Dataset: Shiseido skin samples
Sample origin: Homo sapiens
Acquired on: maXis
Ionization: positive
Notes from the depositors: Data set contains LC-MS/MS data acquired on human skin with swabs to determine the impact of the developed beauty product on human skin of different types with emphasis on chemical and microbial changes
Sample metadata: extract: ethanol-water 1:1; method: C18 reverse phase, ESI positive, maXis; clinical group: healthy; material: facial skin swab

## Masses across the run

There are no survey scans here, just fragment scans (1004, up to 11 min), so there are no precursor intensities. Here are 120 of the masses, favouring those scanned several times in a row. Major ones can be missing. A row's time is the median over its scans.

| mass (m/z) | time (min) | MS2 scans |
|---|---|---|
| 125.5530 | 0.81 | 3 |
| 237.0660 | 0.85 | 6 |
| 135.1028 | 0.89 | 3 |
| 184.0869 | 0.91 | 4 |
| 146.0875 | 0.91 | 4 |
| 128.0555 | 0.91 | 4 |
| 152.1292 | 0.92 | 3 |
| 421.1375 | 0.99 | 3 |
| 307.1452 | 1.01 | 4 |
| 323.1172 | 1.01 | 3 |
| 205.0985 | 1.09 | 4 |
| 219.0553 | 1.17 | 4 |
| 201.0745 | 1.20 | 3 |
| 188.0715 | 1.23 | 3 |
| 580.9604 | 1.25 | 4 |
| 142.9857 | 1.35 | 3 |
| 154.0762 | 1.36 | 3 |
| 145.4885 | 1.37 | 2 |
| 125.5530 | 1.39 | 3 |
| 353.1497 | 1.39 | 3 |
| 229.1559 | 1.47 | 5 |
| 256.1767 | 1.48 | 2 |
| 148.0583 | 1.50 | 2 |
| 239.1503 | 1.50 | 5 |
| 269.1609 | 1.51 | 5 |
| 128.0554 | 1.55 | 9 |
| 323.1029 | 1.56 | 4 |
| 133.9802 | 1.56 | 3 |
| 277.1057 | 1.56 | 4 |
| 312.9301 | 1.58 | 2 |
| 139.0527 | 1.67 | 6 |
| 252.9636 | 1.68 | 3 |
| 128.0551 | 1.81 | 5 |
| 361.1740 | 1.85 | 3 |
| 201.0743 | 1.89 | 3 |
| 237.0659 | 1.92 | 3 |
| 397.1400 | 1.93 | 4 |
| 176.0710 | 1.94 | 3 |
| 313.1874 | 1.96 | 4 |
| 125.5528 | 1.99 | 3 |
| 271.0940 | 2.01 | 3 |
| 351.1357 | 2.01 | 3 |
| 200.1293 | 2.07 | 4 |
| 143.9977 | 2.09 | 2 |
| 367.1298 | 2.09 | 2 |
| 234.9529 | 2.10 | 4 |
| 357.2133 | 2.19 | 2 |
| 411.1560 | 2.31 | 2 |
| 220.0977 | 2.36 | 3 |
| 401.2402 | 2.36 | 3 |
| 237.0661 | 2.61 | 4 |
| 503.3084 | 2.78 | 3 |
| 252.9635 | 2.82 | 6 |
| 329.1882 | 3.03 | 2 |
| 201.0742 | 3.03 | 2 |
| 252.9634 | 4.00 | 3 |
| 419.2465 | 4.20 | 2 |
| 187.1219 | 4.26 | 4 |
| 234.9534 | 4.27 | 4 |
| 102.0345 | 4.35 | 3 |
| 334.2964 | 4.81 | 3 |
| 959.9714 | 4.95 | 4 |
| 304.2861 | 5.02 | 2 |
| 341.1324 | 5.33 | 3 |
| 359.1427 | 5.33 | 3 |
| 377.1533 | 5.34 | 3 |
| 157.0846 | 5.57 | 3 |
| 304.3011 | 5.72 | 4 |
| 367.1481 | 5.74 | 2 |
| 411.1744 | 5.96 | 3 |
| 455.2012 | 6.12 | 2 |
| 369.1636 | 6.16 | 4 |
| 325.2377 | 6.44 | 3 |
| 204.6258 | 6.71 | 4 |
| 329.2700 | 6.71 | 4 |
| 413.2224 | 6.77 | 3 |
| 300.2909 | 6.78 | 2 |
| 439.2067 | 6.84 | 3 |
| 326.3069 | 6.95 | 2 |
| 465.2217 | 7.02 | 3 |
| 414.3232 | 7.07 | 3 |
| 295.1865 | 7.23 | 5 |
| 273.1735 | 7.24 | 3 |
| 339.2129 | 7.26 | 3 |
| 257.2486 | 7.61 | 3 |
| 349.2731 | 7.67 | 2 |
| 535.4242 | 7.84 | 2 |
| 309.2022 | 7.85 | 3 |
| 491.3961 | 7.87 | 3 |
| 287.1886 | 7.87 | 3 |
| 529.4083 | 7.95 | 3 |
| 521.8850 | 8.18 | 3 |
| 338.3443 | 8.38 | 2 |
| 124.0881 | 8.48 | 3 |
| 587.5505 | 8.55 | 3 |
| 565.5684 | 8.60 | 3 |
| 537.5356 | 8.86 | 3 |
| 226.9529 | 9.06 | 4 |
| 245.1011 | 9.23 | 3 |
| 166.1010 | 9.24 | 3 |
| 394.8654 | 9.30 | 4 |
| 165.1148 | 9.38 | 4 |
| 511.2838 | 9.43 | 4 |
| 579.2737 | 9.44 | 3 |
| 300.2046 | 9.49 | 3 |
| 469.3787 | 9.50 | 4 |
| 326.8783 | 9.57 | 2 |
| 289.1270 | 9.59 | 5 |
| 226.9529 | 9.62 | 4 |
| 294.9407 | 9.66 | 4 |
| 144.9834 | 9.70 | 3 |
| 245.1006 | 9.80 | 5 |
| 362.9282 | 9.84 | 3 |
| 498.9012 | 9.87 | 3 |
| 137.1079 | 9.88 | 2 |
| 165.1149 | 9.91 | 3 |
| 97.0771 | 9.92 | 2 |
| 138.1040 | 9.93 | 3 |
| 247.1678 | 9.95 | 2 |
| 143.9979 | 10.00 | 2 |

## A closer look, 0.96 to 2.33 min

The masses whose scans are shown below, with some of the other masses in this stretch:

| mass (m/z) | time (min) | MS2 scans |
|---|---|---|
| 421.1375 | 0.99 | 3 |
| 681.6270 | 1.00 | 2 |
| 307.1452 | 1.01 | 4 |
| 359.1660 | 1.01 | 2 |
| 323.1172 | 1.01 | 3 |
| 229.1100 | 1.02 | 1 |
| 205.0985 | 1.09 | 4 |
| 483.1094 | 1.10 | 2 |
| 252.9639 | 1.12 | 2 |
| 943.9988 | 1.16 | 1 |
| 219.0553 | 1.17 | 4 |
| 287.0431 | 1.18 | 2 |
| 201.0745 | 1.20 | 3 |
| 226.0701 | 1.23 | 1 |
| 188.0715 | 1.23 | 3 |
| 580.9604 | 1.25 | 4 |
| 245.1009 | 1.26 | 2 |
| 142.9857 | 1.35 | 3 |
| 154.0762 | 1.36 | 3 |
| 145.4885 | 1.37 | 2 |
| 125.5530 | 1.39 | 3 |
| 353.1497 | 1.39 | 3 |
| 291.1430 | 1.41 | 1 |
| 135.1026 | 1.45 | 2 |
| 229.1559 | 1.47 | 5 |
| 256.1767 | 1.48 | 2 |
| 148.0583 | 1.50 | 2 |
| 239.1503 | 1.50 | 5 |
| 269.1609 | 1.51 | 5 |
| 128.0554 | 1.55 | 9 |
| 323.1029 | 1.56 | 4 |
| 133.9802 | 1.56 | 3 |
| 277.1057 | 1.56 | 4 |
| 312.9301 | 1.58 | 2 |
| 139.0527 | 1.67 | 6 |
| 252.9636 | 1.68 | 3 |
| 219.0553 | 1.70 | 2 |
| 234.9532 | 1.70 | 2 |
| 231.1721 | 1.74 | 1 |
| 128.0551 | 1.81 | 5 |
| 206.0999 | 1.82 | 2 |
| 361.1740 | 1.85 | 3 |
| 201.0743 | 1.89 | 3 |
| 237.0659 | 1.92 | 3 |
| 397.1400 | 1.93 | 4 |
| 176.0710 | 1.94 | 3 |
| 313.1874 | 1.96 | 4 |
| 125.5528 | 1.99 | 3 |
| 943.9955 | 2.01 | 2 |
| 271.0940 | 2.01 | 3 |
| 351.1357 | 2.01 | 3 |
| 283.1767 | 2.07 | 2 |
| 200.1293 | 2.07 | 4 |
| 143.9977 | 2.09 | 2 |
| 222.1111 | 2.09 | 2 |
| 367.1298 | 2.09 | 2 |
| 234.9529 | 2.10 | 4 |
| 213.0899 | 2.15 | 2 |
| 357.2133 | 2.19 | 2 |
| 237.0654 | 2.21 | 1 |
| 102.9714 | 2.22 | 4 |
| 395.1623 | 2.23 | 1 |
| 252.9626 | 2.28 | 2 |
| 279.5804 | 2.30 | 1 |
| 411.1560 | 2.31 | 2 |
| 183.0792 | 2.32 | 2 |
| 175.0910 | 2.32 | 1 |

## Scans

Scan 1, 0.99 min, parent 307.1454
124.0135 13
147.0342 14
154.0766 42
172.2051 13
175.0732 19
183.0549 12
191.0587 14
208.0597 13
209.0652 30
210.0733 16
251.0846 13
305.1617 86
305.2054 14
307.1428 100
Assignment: Mass differences fit C4H8 to 251.0846. Formula: undetermined. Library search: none.

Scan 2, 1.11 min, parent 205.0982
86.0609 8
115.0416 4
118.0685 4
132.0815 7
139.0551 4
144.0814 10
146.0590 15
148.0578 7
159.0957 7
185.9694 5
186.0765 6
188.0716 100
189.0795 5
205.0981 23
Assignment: Tentative: Tryptophan (C11H12N2O2, [M+H]+), NC(Cc1c[nH]c2ccccc12)C(=O)O, or a close isomer. Could also be O=C(O)CNCc1c[nH]c2ccccc12.
Peak formulas, by exact mass: m/z 132.0815 C9H10N+ (loss of C2H3NO2); m/z 144.0814 C10H10N+ (loss of CH3NO2); m/z 146.0590 C9H8NO+ (loss of C2H5NO); m/z 188.0716 C11H10NO2+ (loss of NH3); m/z 205.0981 C11H13N2O2+ (precursor)

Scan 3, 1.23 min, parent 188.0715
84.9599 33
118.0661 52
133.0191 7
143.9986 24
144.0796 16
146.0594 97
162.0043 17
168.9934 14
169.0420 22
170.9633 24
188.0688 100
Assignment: Composition C11H10NO2+; not identified further. (p = 0.99).
Peak formulas, by exact mass: m/z 118.0661 C8H8N+ (loss of C3H2O2); m/z 144.0796 C10H10N+ (loss of CO2); m/z 146.0594 C9H8NO+ (loss of C2H2O); m/z 188.0688 C11H10NO2+ (precursor)

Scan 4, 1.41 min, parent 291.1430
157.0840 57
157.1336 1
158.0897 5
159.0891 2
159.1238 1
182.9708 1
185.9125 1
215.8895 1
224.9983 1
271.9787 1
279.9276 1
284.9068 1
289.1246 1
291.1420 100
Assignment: Likely formula C11H24O7 ([M+Na]+, ion C11H24NaO7+). Another ion of the same compound would help confirm this. (p = 0.91).
Peak formulas, by exact mass: m/z 157.0840 C6H14NaO3+; m/z 291.1420 C11H24NaO7+ (precursor)

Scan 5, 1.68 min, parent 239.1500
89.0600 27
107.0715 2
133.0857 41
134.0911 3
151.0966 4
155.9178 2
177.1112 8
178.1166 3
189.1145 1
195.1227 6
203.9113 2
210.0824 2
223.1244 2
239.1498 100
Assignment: C10H22O6, seen as [M+H]+; assigned to pentaethylene glycol, OCCOCCOCCOCCOCCO. (p = 0.91). Likely class: Organooxygen compounds.
Peak formulas, by exact mass: m/z 89.0600 C4H9O2+ (piece *CCOCCO); m/z 107.0715 C4H11O3+ (piece *OCCOCCO); m/z 133.0857 C6H13O3+ (piece *CCOCCOCCO); m/z 151.0966 C6H15O4+ (piece *OCCOCCOCCO); m/z 177.1112 C8H17O4+ (piece *CCOCCOCCOCCO); m/z 195.1227 C8H19O5+ (loss of C2H4O); m/z 239.1498 C10H23O6+ (precursor)
Possible structures for C10H22O6 [M+H]+ (probability): pentaethylene glycol, OCCOCCOCCOCCOCCO (0.91); not listed (0.09)

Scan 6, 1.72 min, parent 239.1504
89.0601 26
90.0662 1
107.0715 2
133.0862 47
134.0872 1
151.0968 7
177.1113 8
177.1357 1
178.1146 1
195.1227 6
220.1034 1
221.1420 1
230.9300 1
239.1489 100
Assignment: C10H22O6, seen as [M+H]+; assigned to pentaethylene glycol, OCCOCCOCCOCCOCCO. (p = 0.93). Likely class: Organooxygen compounds.
Peak formulas, by exact mass: m/z 89.0601 C4H9O2+ (piece *CCOCCO); m/z 107.0715 C4H11O3+ (piece *OCCOCCO); m/z 133.0862 C6H13O3+ (piece *CCOCCOCCO); m/z 151.0968 C6H15O4+ (piece *OCCOCCOCCO); m/z 177.1113 C8H17O4+ (piece *CCOCCOCCOCCO); m/z 195.1227 C8H19O5+ (loss of C2H4O); m/z 239.1489 C10H23O6+ (precursor)
Possible structures for C10H22O6 [M+H]+ (probability): pentaethylene glycol, OCCOCCOCCOCCOCCO (0.93); not listed (0.07)

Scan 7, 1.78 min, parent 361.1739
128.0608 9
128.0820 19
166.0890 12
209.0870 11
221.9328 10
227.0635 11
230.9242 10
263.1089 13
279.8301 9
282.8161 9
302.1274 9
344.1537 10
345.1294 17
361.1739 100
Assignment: Formula: undetermined. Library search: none.

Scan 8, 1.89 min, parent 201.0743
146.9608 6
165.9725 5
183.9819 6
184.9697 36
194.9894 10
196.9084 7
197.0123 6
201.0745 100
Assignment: Likely inorganic or metal-containing ion. This scan alone may not settle the call. (p = 0.78)

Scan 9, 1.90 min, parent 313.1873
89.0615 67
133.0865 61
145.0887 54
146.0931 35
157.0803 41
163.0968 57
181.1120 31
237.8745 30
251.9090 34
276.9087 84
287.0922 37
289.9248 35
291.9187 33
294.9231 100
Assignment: Ion formula probably C13H29O8+. This scan alone may not settle the call. Some main peaks are unassigned, so the spectrum may be mixed.

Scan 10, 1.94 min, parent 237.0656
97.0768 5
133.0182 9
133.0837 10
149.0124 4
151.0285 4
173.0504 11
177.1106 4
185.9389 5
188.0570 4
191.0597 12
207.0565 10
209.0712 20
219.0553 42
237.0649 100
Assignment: Likely metal adduct ion. (p = 0.87)

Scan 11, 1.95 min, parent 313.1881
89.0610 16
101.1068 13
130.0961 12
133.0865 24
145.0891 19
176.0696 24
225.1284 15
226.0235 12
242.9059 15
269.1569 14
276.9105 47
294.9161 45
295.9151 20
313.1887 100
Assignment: Ion formula probably C13H29O8+. This scan alone may not settle the call. Some main peaks are unassigned, so the spectrum may be mixed.

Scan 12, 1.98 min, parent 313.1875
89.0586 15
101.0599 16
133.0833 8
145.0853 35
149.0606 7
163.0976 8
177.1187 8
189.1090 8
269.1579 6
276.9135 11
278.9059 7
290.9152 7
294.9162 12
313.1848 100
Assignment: Composition C13H29O8+; not identified further. This scan alone may not settle the call.

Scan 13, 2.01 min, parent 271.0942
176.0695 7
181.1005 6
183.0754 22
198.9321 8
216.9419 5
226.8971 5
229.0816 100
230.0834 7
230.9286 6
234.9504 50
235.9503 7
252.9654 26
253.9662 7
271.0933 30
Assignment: Likely formula C11H14N2O6 ([M+H]+, ion C11H15N2O6+). (p = 0.76). Likely class: Carboxylic acids and derivatives. This scan alone may not settle the call.
Peak formulas, by exact mass: m/z 176.0695 C10H10NO2+ (loss of CH5NO4); m/z 183.0754 C8H11N2O3+ (loss of C3H4O3); m/z 229.0816 C9H13N2O5+ (loss of C2H2O); m/z 271.0933 C11H15N2O6+ (precursor)

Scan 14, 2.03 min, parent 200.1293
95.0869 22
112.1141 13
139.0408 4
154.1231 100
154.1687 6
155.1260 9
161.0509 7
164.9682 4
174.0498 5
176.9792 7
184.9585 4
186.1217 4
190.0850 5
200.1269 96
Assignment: Likely formula C10H17NO3 ([M+H]+, ion C10H18NO3+). This scan alone may not settle the call. (p = 0.79).
Peak formulas, by exact mass: m/z 95.0869 C7H11+; m/z 154.1231 C9H16NO+ (loss of CH2O2); m/z 200.1269 C10H18NO3+ (precursor)
Possible structures for C10H17NO3 [M+H]+ (probability): 1-acetamido-4-methylcyclohexane-1-carboxylic acid, CC(=O)NC1(C(=O)O)CCC(C)CC1 (0.13); not listed (0.87)

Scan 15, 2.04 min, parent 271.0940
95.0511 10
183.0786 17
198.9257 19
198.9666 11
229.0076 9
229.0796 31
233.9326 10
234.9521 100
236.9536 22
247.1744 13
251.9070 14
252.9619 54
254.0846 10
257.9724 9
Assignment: Ion formula probably C11H15N2O6+. This scan alone may not settle the call. Some main peaks are unassigned, so the spectrum may be mixed.

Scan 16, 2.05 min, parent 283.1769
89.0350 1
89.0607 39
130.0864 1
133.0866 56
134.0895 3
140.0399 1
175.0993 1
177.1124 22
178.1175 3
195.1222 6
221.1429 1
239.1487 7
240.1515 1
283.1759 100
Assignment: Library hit: Hexaethylene glycol; C12H26O7; [M+H]+; OCCOCCOCCOCCOCCOCCO.
Peak formulas, by exact mass: m/z 89.0607 C4H9O2+ (piece *CCOCCO); m/z 133.0866 C6H13O3+ (piece *CCOCCOCCO); m/z 177.1124 C8H17O4+ (piece *CCOCCOCCOCCO); m/z 195.1222 C8H19O5+ (piece *OCCOCCOCCOCCO); m/z 239.1487 C10H23O6+ (loss of C2H4O); m/z 283.1759 C12H27O7+ (precursor)

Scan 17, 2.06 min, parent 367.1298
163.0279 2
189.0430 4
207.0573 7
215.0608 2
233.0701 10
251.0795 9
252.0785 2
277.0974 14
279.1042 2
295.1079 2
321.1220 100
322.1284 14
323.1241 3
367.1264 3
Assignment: Mass differences fit CH2O2 to 321.1220. Tentative formulas, best first: C20H19N2O5+ 0.86. Top candidate: [M+H]+ of C20H18N2O5. If C20H19N2O5+: fragment formulas: 321.1220 C19H17N2O3+, 277.0974 C17H13N2O2+, 233.0701 C15H9N2O+, 207.0573 C13H7N2O+. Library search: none.

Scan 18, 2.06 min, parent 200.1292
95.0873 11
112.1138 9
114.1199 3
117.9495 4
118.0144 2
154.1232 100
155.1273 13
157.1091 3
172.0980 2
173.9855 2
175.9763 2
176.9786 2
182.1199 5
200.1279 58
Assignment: Likely formula C10H17NO3 ([M+H]+, ion C10H18NO3+). (p = 0.98). Likely class: Carboxylic acids and derivatives.
Peak formulas, by exact mass: m/z 95.0873 C7H11+; m/z 112.1138 C7H14N+ (loss of C3H4O3); m/z 154.1232 C9H16NO+ (loss of CH2O2); m/z 200.1279 C10H18NO3+ (precursor)
Possible structures for C10H17NO3 [M+H]+ (probability): 4-(acetamidomethyl)cyclohexane-1-carboxylic acid, CC(=O)NCC1CCC(C(=O)O)CC1 (0.27); 1-acetamido-4-methylcyclohexane-1-carboxylic acid, CC(=O)NC1(C(=O)O)CCC(C)CC1 (0.07); 2-acetamido-2-cyclohexylacetic acid, CC(=O)NC(C(=O)O)C1CCCCC1 (0.06); not listed (0.60)

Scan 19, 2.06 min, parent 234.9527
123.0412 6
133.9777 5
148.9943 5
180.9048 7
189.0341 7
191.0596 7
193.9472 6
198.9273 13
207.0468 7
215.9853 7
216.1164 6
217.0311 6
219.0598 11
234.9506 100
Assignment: Likely inorganic or metal-containing ion. This scan alone may not settle the call. (p = 0.73)

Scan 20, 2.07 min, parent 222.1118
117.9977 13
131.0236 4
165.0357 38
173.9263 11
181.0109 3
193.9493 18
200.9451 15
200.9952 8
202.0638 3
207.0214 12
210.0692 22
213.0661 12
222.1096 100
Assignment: Appears at about the same time as scan 14, and together they fit one molecule, C10H17NO3, as [M+H]+ there and [M+Na]+ here. So this ion is probably C10H17NNaO3+.

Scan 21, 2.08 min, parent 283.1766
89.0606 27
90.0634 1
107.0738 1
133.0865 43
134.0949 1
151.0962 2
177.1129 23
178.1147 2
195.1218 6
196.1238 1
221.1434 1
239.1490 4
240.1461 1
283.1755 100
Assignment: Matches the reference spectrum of Hexaethylene glycol. Formula C12H26O7, ion [M+H]+, structure OCCOCCOCCOCCOCCOCCO. Compound class: Organic oxygen compounds / Organooxygen compounds.
Peak formulas, by exact mass: m/z 89.0606 C4H9O2+ (piece *CCOCCO); m/z 133.0865 C6H13O3+ (piece *CCOCCOCCO); m/z 151.0962 C6H15O4+ (piece *OCCOCCOCCO); m/z 177.1129 C8H17O4+ (piece *CCOCCOCCOCCO); m/z 195.1218 C8H19O5+ (piece *OCCOCCOCCOCCO); m/z 239.1490 C10H23O6+ (loss of C2H4O); m/z 283.1755 C12H27O7+ (precursor)

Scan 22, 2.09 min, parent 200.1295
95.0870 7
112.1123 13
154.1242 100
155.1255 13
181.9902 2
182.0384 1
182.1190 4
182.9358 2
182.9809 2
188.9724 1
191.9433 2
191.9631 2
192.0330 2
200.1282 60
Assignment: Likely formula C10H17NO3 ([M+H]+, ion C10H18NO3+). (p = 0.98). Likely class: Carboxylic acids and derivatives.
Peak formulas, by exact mass: m/z 95.0870 C7H11+; m/z 112.1123 C7H14N+ (loss of C3H4O3); m/z 154.1242 C9H16NO+ (loss of CH2O2); m/z 200.1282 C10H18NO3+ (precursor)
Possible structures for C10H17NO3 [M+H]+ (probability): 4-(acetamidomethyl)cyclohexane-1-carboxylic acid, CC(=O)NCC1CCC(C(=O)O)CC1 (0.27); 1-acetamido-4-methylcyclohexane-1-carboxylic acid, CC(=O)NC1(C(=O)O)CCC(C)CC1 (0.07); 2-acetamido-2-cyclohexylacetic acid, CC(=O)NC(C(=O)O)C1CCCCC1 (0.06); not listed (0.60)

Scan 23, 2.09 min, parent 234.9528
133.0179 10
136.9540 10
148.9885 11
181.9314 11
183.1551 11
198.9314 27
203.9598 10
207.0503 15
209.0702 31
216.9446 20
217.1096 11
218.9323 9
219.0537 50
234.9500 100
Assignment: Likely inorganic or metal-containing ion. This scan alone may not settle the call. (p = 0.76)

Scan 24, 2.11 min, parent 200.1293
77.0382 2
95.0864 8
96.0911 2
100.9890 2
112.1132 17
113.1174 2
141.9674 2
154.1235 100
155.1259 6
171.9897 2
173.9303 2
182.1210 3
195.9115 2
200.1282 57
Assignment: Likely formula C10H17NO3 ([M+H]+, ion C10H18NO3+). (p = 0.91). Likely class: Carboxylic acids and derivatives. This scan alone may not settle the call.
Peak formulas, by exact mass: m/z 95.0864 C7H11+; m/z 112.1132 C7H14N+ (loss of C3H4O3); m/z 154.1235 C9H16NO+ (loss of CH2O2); m/z 200.1282 C10H18NO3+ (precursor)
Possible structures for C10H17NO3 [M+H]+ (probability): 4-(acetamidomethyl)cyclohexane-1-carboxylic acid, CC(=O)NCC1CCC(C(=O)O)CC1 (0.25); 1-acetamido-4-methylcyclohexane-1-carboxylic acid, CC(=O)NC1(C(=O)O)CCC(C)CC1 (0.06); 2-acetamido-2-cyclohexylacetic acid, CC(=O)NC(C(=O)O)C1CCCCC1 (0.05); not listed (0.64)

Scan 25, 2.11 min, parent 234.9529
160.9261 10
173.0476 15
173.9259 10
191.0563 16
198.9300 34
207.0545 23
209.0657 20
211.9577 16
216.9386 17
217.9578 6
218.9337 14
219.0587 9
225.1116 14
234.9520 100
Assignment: Likely inorganic or metal-containing ion. This scan alone may not settle the call. (p = 0.77)

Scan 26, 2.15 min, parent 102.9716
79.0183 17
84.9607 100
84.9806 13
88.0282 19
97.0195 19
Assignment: Likely inorganic or metal-containing ion. This scan alone may not settle the call. (p = 0.78)

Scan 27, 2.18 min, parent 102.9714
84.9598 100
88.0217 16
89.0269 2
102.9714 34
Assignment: Likely inorganic or metal-containing ion. This scan alone may not settle the call. (p = 0.75)

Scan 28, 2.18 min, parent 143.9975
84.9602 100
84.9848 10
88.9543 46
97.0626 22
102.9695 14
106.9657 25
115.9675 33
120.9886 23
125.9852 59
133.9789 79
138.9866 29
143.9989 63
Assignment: Likely inorganic or metal-containing ion. (p = 0.80)

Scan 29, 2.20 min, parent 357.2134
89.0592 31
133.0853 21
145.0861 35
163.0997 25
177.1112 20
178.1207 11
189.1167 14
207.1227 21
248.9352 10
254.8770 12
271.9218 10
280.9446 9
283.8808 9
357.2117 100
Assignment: Ion formula probably C15H33O9+. This scan alone may not settle the call.

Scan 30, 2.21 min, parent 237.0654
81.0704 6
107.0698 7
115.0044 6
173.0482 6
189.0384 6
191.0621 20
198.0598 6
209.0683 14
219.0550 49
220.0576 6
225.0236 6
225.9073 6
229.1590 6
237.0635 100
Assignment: Likely metal adduct ion. (p = 0.87)

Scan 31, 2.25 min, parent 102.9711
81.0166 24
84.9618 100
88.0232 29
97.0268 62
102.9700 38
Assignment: Likely inorganic or metal-containing ion. This scan alone may not settle the call. (p = 0.78)

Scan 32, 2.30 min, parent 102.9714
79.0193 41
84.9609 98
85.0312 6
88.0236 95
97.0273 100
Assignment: Likely inorganic or metal-containing ion. This scan alone may not settle the call. (p = 0.78)

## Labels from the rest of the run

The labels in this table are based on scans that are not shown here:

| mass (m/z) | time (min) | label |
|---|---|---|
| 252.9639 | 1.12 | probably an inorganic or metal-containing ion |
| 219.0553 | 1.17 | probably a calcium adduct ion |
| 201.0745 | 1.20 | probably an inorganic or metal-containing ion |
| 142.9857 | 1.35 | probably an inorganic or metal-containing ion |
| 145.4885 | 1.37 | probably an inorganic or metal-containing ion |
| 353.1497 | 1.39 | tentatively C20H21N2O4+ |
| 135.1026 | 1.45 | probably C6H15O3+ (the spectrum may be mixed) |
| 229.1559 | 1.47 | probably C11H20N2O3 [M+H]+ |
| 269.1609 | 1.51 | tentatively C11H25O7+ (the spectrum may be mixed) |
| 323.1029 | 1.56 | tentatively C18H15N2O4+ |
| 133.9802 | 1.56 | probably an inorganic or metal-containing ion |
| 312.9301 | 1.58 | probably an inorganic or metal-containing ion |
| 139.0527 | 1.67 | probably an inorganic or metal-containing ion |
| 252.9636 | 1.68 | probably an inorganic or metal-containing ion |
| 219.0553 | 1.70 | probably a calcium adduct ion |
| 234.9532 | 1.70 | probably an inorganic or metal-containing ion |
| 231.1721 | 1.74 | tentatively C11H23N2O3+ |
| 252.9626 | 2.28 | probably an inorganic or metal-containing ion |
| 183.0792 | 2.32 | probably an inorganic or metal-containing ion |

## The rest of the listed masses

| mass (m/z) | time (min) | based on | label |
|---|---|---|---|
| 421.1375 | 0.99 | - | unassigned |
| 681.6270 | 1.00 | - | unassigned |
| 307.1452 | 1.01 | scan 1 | unassigned |
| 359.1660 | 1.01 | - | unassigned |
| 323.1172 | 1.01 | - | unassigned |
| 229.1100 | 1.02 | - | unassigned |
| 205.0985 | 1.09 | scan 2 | tentatively Tryptophan or an isomer, C11H12N2O2 [M+H]+ |
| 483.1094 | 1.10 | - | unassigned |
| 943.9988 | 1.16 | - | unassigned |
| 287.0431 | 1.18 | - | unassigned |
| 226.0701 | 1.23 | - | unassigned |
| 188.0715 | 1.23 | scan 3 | C11H10NO2+ |
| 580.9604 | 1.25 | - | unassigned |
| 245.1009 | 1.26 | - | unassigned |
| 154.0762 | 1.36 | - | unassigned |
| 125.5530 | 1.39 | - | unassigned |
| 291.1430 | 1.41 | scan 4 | probably C11H24O7 [M+Na]+ |
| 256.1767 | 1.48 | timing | probably [M+NH4]+ of the molecule that gives 239.1503 (pentaethylene glycol), usually a lab contaminant |
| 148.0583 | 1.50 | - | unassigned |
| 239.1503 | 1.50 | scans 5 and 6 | pentaethylene glycol, C10H22O6 [M+H]+, usually a lab contaminant |
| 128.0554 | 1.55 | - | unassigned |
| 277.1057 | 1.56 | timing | probably [M+K]+ of the molecule that gives 239.1503 (pentaethylene glycol), usually a lab contaminant |
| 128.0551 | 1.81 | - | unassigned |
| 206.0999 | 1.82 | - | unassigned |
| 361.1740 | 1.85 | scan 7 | unassigned |
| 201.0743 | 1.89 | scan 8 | probably an inorganic or metal-containing ion |
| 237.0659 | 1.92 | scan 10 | probably a metal adduct ion |
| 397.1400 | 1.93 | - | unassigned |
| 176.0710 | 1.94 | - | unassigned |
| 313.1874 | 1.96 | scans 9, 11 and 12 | tentatively C13H29O8+ (the spectrum may be mixed) |
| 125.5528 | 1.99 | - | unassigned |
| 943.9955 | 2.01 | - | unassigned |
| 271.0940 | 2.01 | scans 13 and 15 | probably C11H14N2O6 [M+H]+ |
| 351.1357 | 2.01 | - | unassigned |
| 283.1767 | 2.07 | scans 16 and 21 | putatively Hexaethylene glycol, C12H26O7 [M+H]+, usually a lab contaminant |
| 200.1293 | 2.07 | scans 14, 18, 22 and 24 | probably C10H17NO3 [M+H]+ |
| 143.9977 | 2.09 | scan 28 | probably an inorganic or metal-containing ion |
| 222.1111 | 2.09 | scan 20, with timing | probably [M+Na]+ of the molecule that gives 200.1293 (C10H17NO3) |
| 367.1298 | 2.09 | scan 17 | unassigned |
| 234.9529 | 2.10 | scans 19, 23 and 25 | probably an inorganic or metal-containing ion |
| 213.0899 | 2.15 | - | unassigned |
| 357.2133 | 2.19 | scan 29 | tentatively C15H33O9+ |
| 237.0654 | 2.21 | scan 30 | probably a metal adduct ion |
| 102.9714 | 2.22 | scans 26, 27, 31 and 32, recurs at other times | probably an inorganic or metal-containing ion (perhaps background, or a peak's tail) |
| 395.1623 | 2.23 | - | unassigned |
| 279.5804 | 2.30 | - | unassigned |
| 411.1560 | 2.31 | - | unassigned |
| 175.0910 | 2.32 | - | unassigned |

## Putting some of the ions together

- At 1.50 min, 3 masses probably come from one molecule, pentaethylene glycol (C10H22O6), usually a lab contaminant: 239.1503 [M+H]+, 256.1767 [M+NH4]+ and 277.1057 [M+K]+.
- At 2.07 min, 2 masses probably come from one molecule, C10H17NO3: 200.1293 [M+H]+ and 222.1111 [M+Na]+.